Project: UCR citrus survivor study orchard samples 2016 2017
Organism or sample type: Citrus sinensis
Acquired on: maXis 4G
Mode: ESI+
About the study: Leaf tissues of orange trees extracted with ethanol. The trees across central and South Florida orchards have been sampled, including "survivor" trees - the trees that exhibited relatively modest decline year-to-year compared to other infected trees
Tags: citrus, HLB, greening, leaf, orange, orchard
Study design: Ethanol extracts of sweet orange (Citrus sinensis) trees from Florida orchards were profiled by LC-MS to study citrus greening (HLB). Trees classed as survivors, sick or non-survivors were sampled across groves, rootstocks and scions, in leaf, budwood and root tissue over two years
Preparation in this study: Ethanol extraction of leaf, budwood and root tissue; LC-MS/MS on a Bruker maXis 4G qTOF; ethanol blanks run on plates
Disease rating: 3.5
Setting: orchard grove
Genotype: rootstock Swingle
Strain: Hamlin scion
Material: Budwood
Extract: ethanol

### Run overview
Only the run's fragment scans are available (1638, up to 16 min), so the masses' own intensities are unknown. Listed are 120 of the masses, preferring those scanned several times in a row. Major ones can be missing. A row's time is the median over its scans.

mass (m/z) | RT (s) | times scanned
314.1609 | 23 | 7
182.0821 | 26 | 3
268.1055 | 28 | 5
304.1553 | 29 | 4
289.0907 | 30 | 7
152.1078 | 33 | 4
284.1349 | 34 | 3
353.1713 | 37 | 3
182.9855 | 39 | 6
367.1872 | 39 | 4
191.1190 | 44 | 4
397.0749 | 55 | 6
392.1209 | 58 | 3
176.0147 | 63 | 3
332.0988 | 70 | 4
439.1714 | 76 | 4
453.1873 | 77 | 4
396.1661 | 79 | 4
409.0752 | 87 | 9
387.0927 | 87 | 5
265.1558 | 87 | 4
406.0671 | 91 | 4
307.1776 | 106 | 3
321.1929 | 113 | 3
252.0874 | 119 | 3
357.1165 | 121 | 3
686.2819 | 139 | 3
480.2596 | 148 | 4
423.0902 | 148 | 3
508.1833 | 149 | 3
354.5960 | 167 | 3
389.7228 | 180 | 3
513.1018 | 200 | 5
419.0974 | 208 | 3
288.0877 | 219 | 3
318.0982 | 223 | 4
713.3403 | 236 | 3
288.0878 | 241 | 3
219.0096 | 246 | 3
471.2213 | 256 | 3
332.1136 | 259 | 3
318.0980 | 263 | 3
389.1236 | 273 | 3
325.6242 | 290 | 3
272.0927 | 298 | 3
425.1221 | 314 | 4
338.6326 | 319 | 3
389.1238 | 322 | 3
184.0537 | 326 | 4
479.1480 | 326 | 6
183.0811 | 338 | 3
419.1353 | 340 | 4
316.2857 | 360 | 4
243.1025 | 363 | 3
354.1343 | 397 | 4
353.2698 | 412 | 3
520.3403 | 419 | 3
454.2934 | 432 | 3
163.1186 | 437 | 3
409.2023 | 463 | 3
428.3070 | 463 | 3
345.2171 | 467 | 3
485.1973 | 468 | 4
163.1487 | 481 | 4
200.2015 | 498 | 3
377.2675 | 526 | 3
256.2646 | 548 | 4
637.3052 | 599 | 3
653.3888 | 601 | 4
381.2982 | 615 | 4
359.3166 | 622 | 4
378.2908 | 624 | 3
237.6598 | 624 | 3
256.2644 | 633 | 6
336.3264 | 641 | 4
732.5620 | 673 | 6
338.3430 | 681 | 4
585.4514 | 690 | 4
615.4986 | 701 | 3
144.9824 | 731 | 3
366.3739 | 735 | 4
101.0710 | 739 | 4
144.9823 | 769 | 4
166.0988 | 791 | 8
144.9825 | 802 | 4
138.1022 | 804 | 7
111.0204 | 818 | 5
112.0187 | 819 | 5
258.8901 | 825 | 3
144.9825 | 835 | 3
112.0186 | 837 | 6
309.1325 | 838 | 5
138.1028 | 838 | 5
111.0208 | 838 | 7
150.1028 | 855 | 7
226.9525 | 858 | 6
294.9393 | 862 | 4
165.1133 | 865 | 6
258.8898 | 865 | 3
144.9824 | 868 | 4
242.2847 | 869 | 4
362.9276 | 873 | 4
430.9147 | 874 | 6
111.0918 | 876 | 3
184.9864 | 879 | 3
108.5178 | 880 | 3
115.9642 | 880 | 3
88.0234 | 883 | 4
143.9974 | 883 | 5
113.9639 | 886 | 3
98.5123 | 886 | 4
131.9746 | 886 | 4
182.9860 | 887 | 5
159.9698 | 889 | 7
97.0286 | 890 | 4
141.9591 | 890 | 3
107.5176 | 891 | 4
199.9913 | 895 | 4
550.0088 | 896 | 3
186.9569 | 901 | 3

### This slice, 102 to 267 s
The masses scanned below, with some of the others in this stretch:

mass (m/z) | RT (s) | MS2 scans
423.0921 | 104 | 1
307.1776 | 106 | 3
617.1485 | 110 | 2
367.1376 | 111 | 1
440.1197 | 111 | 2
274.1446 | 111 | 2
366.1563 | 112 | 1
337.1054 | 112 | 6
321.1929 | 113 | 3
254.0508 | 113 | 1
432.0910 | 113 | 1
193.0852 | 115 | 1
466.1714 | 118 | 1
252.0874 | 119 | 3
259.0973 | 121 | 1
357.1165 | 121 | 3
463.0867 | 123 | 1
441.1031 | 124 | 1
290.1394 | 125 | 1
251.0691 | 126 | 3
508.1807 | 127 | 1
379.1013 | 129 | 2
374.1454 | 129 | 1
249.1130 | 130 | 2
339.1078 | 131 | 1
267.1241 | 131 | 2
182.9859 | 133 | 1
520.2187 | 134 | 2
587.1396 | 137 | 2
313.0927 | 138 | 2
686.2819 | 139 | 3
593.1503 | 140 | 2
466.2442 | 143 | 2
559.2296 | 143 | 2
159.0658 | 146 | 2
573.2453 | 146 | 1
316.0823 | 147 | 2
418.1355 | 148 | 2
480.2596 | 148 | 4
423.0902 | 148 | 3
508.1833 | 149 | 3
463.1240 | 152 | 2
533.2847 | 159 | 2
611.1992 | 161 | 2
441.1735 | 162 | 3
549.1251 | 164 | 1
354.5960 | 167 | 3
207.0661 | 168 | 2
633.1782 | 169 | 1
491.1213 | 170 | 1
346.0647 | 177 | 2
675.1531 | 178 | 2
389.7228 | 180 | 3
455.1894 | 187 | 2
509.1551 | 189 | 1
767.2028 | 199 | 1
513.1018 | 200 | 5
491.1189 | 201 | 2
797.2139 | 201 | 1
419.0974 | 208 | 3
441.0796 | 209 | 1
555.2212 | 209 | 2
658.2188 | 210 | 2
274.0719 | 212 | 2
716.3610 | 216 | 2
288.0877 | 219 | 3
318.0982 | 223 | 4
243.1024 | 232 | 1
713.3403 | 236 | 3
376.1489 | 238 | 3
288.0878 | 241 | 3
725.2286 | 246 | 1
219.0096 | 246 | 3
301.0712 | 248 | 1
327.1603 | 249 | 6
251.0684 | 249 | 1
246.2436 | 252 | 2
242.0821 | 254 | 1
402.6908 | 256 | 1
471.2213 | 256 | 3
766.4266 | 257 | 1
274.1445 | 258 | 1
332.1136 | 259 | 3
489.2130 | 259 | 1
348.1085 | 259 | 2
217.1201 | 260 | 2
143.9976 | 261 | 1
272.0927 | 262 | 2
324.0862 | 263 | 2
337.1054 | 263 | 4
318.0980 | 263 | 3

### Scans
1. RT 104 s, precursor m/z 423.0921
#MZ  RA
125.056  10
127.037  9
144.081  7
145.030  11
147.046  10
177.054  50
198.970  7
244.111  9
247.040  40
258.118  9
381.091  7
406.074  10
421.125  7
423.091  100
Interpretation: Tentative composition C17H20NaO11+. A better scan would help confirm this.
Peak assignments: 125.056: C5H10NaO2+; 127.037: C4H8NaO3+; 145.030: C9H5O2+; 147.046: C9H7O2+; 423.091: C17H20NaO11+ precursor
Ranked candidates for C17H20O11 [M+Na]+: COc1cc(C=CC(=O)OC(C(=O)O)C(O)C(OC)C(O)C(=O)O)ccc1O 0.15; not listed 0.85

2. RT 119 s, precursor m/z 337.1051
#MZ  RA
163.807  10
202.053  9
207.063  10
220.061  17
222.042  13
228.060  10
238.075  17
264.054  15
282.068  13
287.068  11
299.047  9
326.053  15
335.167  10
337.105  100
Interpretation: Tentative composition C18H18NaO5+. A better scan would help confirm this.

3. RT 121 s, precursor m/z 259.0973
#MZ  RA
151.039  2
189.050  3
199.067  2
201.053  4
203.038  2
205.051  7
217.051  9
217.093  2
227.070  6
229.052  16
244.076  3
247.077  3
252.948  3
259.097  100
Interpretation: Ion C15H15O4+, likely [M+H]+ of C15H14O4; structure open.
Peak assignments: 151.039: C8H7O3+ loss of C7H8O; 205.051: C11H9O4+ loss of C4H6; 217.051: C12H9O4+ loss of C3H6; 227.070: C14H11O3+ loss of CH4O; 229.052: C13H9O4+ loss of C2H6; 259.097: C15H15O4+ precursor
Ranked candidates for C15H14O4 [M+H]+: 5-Methoxyseselin, COc1cc2c(c3oc(=O)ccc13)C=CC(C)(C)O2 0.07; Alloxanthoxyletin, COc1cc2oc(=O)ccc2c2c1C=CC(C)(C)O2 0.06; Xanthoxyletin, COc1c2c(cc3oc(=O)ccc13)OC(C)(C)C=C2 0.04; Luvangetin, COc1c2c(cc3ccc(=O)oc13)C=CC(C)(C)O2 0.04; not listed 0.79

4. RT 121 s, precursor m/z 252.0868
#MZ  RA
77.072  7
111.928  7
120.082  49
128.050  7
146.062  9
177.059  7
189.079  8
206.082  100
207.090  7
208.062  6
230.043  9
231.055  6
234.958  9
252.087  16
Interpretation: Ion C12H14NO5+, likely [M+H]+ of C12H13NO5; structure open.
Peak assignments: 120.082: C8H10N+ loss of C4H4O5; 128.050: C9H6N+ loss of C3H8O5; 146.062: C9H8NO+ loss of C3H6O4; 206.082: C11H12NO3+ loss of CH2O2; 208.062: C10H10NO4+ loss of C2H4O; 252.087: C12H14NO5+ precursor

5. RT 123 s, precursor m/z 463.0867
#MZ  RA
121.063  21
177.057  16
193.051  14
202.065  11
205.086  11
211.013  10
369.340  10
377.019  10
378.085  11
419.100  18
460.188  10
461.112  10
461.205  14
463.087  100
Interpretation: Tentative composition C19H20NaO12+. Another ion of the same compound would help confirm this.

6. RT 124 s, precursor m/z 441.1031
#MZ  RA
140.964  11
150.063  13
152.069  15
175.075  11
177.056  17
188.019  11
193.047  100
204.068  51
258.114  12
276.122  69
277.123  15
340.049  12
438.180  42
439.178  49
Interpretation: Composition C19H21O12+; not identified further. A better scan would help confirm this. Much of the strong signal is not assigned to this ion.

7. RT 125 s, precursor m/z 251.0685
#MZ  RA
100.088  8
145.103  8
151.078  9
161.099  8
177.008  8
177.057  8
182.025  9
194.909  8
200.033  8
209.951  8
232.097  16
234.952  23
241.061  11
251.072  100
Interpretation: Tentative composition C16H11O3+. May be an in-source fragment.

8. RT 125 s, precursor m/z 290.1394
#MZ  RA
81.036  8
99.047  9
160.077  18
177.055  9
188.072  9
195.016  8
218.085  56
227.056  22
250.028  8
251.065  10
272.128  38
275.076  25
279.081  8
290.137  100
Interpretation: Ion C16H20NO4+, likely [M+H]+ of C16H19NO4; structure open.

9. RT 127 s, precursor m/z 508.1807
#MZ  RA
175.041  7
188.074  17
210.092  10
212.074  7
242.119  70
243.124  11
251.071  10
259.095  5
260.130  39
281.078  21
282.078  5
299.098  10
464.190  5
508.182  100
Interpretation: Ion C24H30NO11+, likely [M+H]+ of C24H29NO11; structure open.
Peak assignments: 210.092: C14H12NO+; 242.119: C15H16NO2+; 251.071: C16H11O3+; 259.095: C15H15O4+; 260.130: C15H18NO3+; 282.078: C16H12NO4+; 299.098: C10H19O10+; 464.190: C23H30NO9+ loss of CO2; 508.182: C24H30NO11+ precursor

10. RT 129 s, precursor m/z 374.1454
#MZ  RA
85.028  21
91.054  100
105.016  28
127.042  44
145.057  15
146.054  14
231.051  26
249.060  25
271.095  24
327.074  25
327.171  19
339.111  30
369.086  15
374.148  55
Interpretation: Composition C16H24NO9+; not identified further. A better scan would help confirm this.

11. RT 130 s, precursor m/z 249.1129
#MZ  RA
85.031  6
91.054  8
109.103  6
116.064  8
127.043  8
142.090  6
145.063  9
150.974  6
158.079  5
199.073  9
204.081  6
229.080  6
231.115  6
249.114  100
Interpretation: Tentative composition C14H17O4+. A better scan would help confirm this.

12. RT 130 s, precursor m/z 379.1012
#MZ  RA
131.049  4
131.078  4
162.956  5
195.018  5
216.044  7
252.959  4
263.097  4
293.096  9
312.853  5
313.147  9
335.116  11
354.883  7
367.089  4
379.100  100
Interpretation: Composition C16H20NaO9+; not identified further. Another ion of the same compound would help confirm this.

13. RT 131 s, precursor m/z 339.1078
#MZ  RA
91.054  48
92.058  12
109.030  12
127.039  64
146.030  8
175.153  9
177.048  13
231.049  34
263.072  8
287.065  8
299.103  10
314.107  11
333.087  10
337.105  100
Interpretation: Composition C16H19O8+; not identified further. A better scan would help confirm this.

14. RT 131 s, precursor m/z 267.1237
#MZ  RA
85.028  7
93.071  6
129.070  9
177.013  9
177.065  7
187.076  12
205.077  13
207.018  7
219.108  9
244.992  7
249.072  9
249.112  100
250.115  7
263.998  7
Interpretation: Tentative composition C14H19O5+. A better scan would help confirm this.
Peak assignments: 85.028: C4H5O2+ loss of C10H14O3; 93.071: C7H9+ loss of C7H10O5; 129.070: C10H9+ loss of C4H10O5; 187.076: C12H11O2+; 249.112: C14H17O4+ loss of H2O

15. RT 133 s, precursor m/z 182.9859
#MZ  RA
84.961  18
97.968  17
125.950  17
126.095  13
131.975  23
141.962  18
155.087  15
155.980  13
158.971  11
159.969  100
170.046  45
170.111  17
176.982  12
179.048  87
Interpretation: Likely inorganic or metal-containing ion. A better scan would help confirm this.

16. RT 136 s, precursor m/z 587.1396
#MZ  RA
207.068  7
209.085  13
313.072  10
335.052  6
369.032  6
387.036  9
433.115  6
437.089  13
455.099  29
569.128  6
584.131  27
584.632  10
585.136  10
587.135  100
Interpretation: Tentative composition C26H28NaO14+.
Peak assignments: 335.052: C17H12NaO6+; 369.032: C11H13O14+; 569.128: C26H26NaO13+ loss of H2O; 587.135: C26H28NaO14+ precursor

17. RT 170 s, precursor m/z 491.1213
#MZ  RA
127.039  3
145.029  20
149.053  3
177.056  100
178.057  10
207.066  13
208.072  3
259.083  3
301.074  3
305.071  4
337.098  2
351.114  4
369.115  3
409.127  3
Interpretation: Ion C23H23O12+, likely [M+H]+ of C23H22O12; structure open. Class: Cinnamic acids and derivatives.
Peak assignments: 145.029: C9H5O2+; 177.056: C10H9O3+; 207.066: C11H11O4+

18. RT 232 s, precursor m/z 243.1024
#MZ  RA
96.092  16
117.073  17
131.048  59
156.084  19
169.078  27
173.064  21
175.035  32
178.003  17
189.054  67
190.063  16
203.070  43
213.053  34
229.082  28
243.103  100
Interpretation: Ion C15H15O3+, likely [M+H]+ of C15H14O3; structure open.

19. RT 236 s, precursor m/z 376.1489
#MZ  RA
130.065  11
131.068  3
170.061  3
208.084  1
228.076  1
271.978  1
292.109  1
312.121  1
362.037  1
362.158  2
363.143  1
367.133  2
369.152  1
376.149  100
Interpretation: Ion C18H22N3O6+, likely [M+H]+ of C18H21N3O6; structure open. A better scan would help confirm this.
Peak assignments: 130.065: C9H8N+; 170.061: C11H8NO+; 228.076: C12H10N3O2+ loss of C6H12O4; 292.109: C17H14N3O2+; 376.149: C18H22N3O6+ precursor
Ranked candidates for C18H21N3O6 [M+H]+: CC(NC(=O)CCC(NC(=O)Cc1c[nH]c2ccccc12)C(=O)O)C(=O)O (in silico) 0.08; CCOC(=O)C(NC(=O)C(Cc1c[nH]c2ccccc12)=NO)C(=O)OCC 0.03; not listed 0.89

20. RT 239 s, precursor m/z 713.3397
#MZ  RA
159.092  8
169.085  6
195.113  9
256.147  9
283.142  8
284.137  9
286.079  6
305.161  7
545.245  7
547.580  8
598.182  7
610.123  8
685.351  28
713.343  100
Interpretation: Ion C37H45N8O7+, likely [M+H]+ of C37H44N8O7; structure open. Class: Carboxylic acids and derivatives. A better scan would help confirm this.
Peak assignments: 159.092: C10H11N2+; 195.113: C10H15N2O2+; 286.079: C9H12N5O6+; 685.351: C36H45N8O6+ loss of CO; 713.343: C37H45N8O7+ precursor
Ranked candidates for C37H44N8O7 [M+H]+: CC1NC(=O)CNC(=O)CNC(=O)C(Cc2ccccc2)NC(=O)C(Cc2c[nH]c3ccccc23)NC(=O)C2CCCN2C(=O)C2CCCN2C1=O (in silico) 0.19; not listed 0.81

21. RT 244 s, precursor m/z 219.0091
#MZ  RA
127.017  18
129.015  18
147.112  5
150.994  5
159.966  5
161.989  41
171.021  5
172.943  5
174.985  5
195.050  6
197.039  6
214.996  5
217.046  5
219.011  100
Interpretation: Tentative composition C8H9Cl2N2O+.

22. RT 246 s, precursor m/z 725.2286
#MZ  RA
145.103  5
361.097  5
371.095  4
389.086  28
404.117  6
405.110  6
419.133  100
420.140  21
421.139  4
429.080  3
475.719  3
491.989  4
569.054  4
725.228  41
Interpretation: [M+H]+ of C33H40O18; a weak lead is Natsudaidain 3-(4-O-3-hydroxy-3-methylglutaroylglucoside), COc1ccc(-c2oc3c(OC)c(OC)c(OC)c(OC)c3c(=O)c2OC2OC(CO)C(OC(=O)CC(C)(O)CC(=O)O)C(O)C2O)cc1OC or something close to it. Class: Flavonoids.
Peak assignments: 361.097: C11H21O13+; 389.086: C19H17O9+; 419.133: C21H23O9+; 725.228: C33H41O18+ precursor
Ranked candidates for C33H40O18 [M+H]+: Natsudaidain 3-(4-O-3-hydroxy-3-methylglutaroylglucoside), COc1ccc(-c2oc3c(OC)c(OC)c(OC)c(OC)c3c(=O)c2OC2OC(CO)C(OC(=O)CC(C)(O)CC(=O)O)C(O)C2O)cc1OC 0.43; COc1ccc(-c2oc3c(OC)c(OC)c(OC)c(OC)c3c(=O)c2OC2OC(COC(=O)CC(C)(O)CC(=O)O)C(O)C(O)C2O)cc1OC 0.36; not listed 0.21

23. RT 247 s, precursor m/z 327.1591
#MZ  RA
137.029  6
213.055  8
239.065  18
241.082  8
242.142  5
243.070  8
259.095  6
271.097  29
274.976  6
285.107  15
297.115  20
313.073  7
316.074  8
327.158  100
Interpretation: Ion C20H23O4+, likely [M+H]+ of C20H22O4; structure open.

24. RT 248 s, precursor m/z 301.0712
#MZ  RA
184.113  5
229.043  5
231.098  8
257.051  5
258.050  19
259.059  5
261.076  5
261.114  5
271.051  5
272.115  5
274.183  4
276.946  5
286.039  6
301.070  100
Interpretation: Tentative composition C16H13O6+.

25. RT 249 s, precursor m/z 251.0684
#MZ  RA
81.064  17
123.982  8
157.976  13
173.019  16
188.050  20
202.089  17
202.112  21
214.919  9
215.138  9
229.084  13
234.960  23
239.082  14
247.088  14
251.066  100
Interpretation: Tentative composition C14H12NaO3+. Another ion of the same compound would help confirm this.

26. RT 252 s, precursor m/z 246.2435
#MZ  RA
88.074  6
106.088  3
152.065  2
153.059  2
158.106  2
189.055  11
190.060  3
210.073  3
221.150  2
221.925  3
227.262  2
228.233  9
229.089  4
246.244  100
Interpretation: Tentative composition C14H32NO2+.

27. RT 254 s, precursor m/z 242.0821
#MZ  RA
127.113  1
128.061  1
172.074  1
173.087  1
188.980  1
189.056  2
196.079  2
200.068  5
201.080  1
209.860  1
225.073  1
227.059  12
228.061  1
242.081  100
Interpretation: Tentative composition C14H12NO3+. A better scan would help confirm this.
Peak assignments: 189.056: C11H9O3+ loss of C3H3N; 242.081: C14H12NO3+ precursor

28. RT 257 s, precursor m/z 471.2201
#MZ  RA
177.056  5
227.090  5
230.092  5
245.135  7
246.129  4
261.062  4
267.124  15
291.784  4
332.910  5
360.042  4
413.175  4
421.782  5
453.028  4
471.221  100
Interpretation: Composition C21H36NaO10+; not identified further. A better scan would help confirm this.

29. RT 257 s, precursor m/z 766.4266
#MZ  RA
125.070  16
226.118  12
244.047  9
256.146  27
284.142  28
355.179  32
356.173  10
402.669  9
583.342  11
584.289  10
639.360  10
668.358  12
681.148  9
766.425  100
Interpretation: Ion C38H56N9O8+, likely [M+H]+ of C38H55N9O8; structure open. Class: Carboxylic acids and derivatives. A better scan would help confirm this.

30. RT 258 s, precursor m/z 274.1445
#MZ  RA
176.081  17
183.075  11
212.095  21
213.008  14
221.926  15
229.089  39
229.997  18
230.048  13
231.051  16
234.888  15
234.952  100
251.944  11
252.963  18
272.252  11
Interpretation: Tentative composition C16H20NO3+. A better scan would help confirm this. Much of the strong signal is not assigned to this ion.

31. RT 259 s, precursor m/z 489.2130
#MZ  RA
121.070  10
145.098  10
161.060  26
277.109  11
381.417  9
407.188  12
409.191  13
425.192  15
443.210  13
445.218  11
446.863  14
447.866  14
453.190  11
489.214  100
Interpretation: Tentative composition C26H33O9+.

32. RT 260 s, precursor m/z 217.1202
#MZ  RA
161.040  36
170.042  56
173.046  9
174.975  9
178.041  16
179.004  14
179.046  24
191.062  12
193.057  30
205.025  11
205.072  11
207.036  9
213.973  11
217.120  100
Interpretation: Tentative composition C12H18NaO2+. Another ion of the same compound would help confirm this. Much of the strong signal is not assigned to this ion.

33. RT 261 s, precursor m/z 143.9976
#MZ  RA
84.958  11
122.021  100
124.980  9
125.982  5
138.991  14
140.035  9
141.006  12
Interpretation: Tentative composition C3H8Cl2NO+. Another ion of the same compound would help confirm this. Much of the strong signal is not assigned to this ion.

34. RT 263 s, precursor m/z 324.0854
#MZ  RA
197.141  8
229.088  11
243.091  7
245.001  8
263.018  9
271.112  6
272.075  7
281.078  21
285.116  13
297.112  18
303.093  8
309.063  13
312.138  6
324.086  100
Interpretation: Composition C16H15NNaO5+; not identified further. Another ion of the same compound would help confirm this.

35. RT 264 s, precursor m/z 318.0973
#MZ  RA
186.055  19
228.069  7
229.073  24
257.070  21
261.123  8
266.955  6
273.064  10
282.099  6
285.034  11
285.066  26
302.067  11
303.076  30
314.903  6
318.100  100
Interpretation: Ion C16H16NO6+, likely [M+H]+ of C16H15NO6; structure open. Class: Quinolines and derivatives.
Peak assignments: 186.055: C11H8NO2+ loss of C5H8O4; 302.067: C15H12NO6+ loss of CH4; 318.100: C16H16NO6+ precursor
Ranked candidates for C16H15NO6 [M+H]+: 1,3,6-trihydroxy-2,5-dimethoxy-10-methylacridin-9-one, COc1c(O)cc2c(c1O)c(=O)c1ccc(O)c(OC)c1n2C 0.10; 1,5,6-trihydroxy-2,3-dimethoxy-10-methylacridin-9-one, COc1cc2c(c(O)c1OC)c(=O)c1ccc(O)c(O)c1n2C 0.10; COc1ccc2c(=O)c3c(O)cc(OC)c(O)c3n(C)c2c1O 0.06; not listed 0.74

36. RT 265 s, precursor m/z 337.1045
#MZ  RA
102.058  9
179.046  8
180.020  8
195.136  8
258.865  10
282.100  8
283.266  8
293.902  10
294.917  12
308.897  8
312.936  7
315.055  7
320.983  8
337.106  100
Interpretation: Tentative composition C18H18NaO5+. Another ion of the same compound would help confirm this.

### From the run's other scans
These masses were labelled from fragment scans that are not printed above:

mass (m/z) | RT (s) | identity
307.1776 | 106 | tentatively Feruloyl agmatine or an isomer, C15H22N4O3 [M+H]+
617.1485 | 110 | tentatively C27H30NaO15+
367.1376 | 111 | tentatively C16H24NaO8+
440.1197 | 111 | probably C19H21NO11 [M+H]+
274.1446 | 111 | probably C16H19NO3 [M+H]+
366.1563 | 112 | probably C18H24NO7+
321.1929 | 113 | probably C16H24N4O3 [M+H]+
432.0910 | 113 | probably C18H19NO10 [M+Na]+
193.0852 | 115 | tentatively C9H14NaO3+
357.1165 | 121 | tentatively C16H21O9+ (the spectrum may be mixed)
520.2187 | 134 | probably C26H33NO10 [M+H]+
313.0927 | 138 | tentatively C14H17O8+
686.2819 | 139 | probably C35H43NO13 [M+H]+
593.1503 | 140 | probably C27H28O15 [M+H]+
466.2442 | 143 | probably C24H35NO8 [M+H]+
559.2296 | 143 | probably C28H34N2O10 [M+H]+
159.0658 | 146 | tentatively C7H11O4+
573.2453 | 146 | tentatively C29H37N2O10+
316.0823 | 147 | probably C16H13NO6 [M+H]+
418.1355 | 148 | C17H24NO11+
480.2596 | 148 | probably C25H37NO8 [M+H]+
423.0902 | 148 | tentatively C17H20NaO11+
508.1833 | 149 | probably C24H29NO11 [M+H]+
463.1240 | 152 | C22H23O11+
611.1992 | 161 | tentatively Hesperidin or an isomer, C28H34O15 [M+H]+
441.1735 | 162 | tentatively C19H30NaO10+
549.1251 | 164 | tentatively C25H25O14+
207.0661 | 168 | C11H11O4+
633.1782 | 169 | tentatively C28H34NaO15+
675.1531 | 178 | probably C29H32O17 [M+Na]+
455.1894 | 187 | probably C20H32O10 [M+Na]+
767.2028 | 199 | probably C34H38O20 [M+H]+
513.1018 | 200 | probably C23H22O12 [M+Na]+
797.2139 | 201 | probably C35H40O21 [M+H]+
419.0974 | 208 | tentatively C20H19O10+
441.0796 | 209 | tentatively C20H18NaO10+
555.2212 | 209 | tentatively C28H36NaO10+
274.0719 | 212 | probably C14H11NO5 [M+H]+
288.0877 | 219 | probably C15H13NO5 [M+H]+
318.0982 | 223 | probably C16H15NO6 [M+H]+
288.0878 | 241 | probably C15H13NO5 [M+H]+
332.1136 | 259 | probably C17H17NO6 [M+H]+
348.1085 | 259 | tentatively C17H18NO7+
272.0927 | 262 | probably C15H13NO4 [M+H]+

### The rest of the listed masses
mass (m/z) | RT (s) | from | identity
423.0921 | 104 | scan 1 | tentatively C17H20NaO11+
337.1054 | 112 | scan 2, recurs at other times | tentatively C18H18NaO5+ (perhaps background, or a peak's tail)
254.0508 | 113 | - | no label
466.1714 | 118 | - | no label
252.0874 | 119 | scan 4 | probably C12H13NO5 [M+H]+
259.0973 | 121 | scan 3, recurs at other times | probably C15H14O4 [M+H]+ (perhaps background, or a peak's tail)
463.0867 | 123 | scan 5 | tentatively C19H20NaO12+
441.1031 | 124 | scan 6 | probably C19H21O12+ (the spectrum may be mixed)
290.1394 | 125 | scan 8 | probably C16H19NO4 [M+H]+
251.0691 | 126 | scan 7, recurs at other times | tentatively C16H11O3+ (perhaps background, or a peak's tail)
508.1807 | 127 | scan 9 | probably C24H29NO11 [M+H]+
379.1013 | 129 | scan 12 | probably C16H20NaO9+
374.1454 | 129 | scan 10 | probably C16H24NO9+
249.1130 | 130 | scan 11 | tentatively C14H17O4+
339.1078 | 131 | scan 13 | probably C16H19O8+
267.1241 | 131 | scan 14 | tentatively C14H19O5+
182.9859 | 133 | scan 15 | probably an inorganic or metal-containing ion
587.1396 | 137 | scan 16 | tentatively C26H28NaO14+
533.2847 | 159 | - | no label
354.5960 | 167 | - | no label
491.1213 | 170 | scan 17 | probably C23H22O12 [M+H]+
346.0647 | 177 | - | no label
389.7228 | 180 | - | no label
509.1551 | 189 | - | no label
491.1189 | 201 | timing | probably [M+H]+ of the molecule that gives 513.1018 (C23H22O12)
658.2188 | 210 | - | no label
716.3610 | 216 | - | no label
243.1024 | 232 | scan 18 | probably C15H14O3 [M+H]+
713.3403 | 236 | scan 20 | probably C37H44N8O7 [M+H]+
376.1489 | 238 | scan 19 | probably C18H21N3O6 [M+H]+
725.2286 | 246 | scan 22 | tentatively Natsudaidain 3-(4-O-3-hydroxy-3-methylglutaroylglucoside) or an isomer, C33H40O18 [M+H]+
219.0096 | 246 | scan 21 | tentatively C8H9Cl2N2O+
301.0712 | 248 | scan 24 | tentatively C16H13O6+
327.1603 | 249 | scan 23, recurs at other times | probably C20H22O4 [M+H]+ (perhaps background, or a peak's tail)
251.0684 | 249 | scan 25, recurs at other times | tentatively C14H12NaO3+ (perhaps background, or a peak's tail)
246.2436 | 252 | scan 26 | tentatively C14H32NO2+
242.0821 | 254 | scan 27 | tentatively C14H12NO3+
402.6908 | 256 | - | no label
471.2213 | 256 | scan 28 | probably C21H36NaO10+
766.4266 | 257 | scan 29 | probably C38H55N9O8 [M+H]+
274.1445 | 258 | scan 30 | tentatively C16H20NO3+ (the spectrum may be mixed)
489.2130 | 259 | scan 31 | tentatively C26H33O9+
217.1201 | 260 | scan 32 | tentatively C12H18NaO2+ (the spectrum may be mixed)
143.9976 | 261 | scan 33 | tentatively C3H8Cl2NO+ (the spectrum may be mixed)
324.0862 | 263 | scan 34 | probably C16H15NNaO5+
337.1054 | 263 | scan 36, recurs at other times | tentatively C18H18NaO5+ (perhaps background, or a peak's tail)
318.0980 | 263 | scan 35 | probably C16H15NO6 [M+H]+

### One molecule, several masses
- At 200 s, 2 masses probably come from one molecule, C23H22O12: 513.1018 [M+Na]+ and 491.1189 [M+H]+.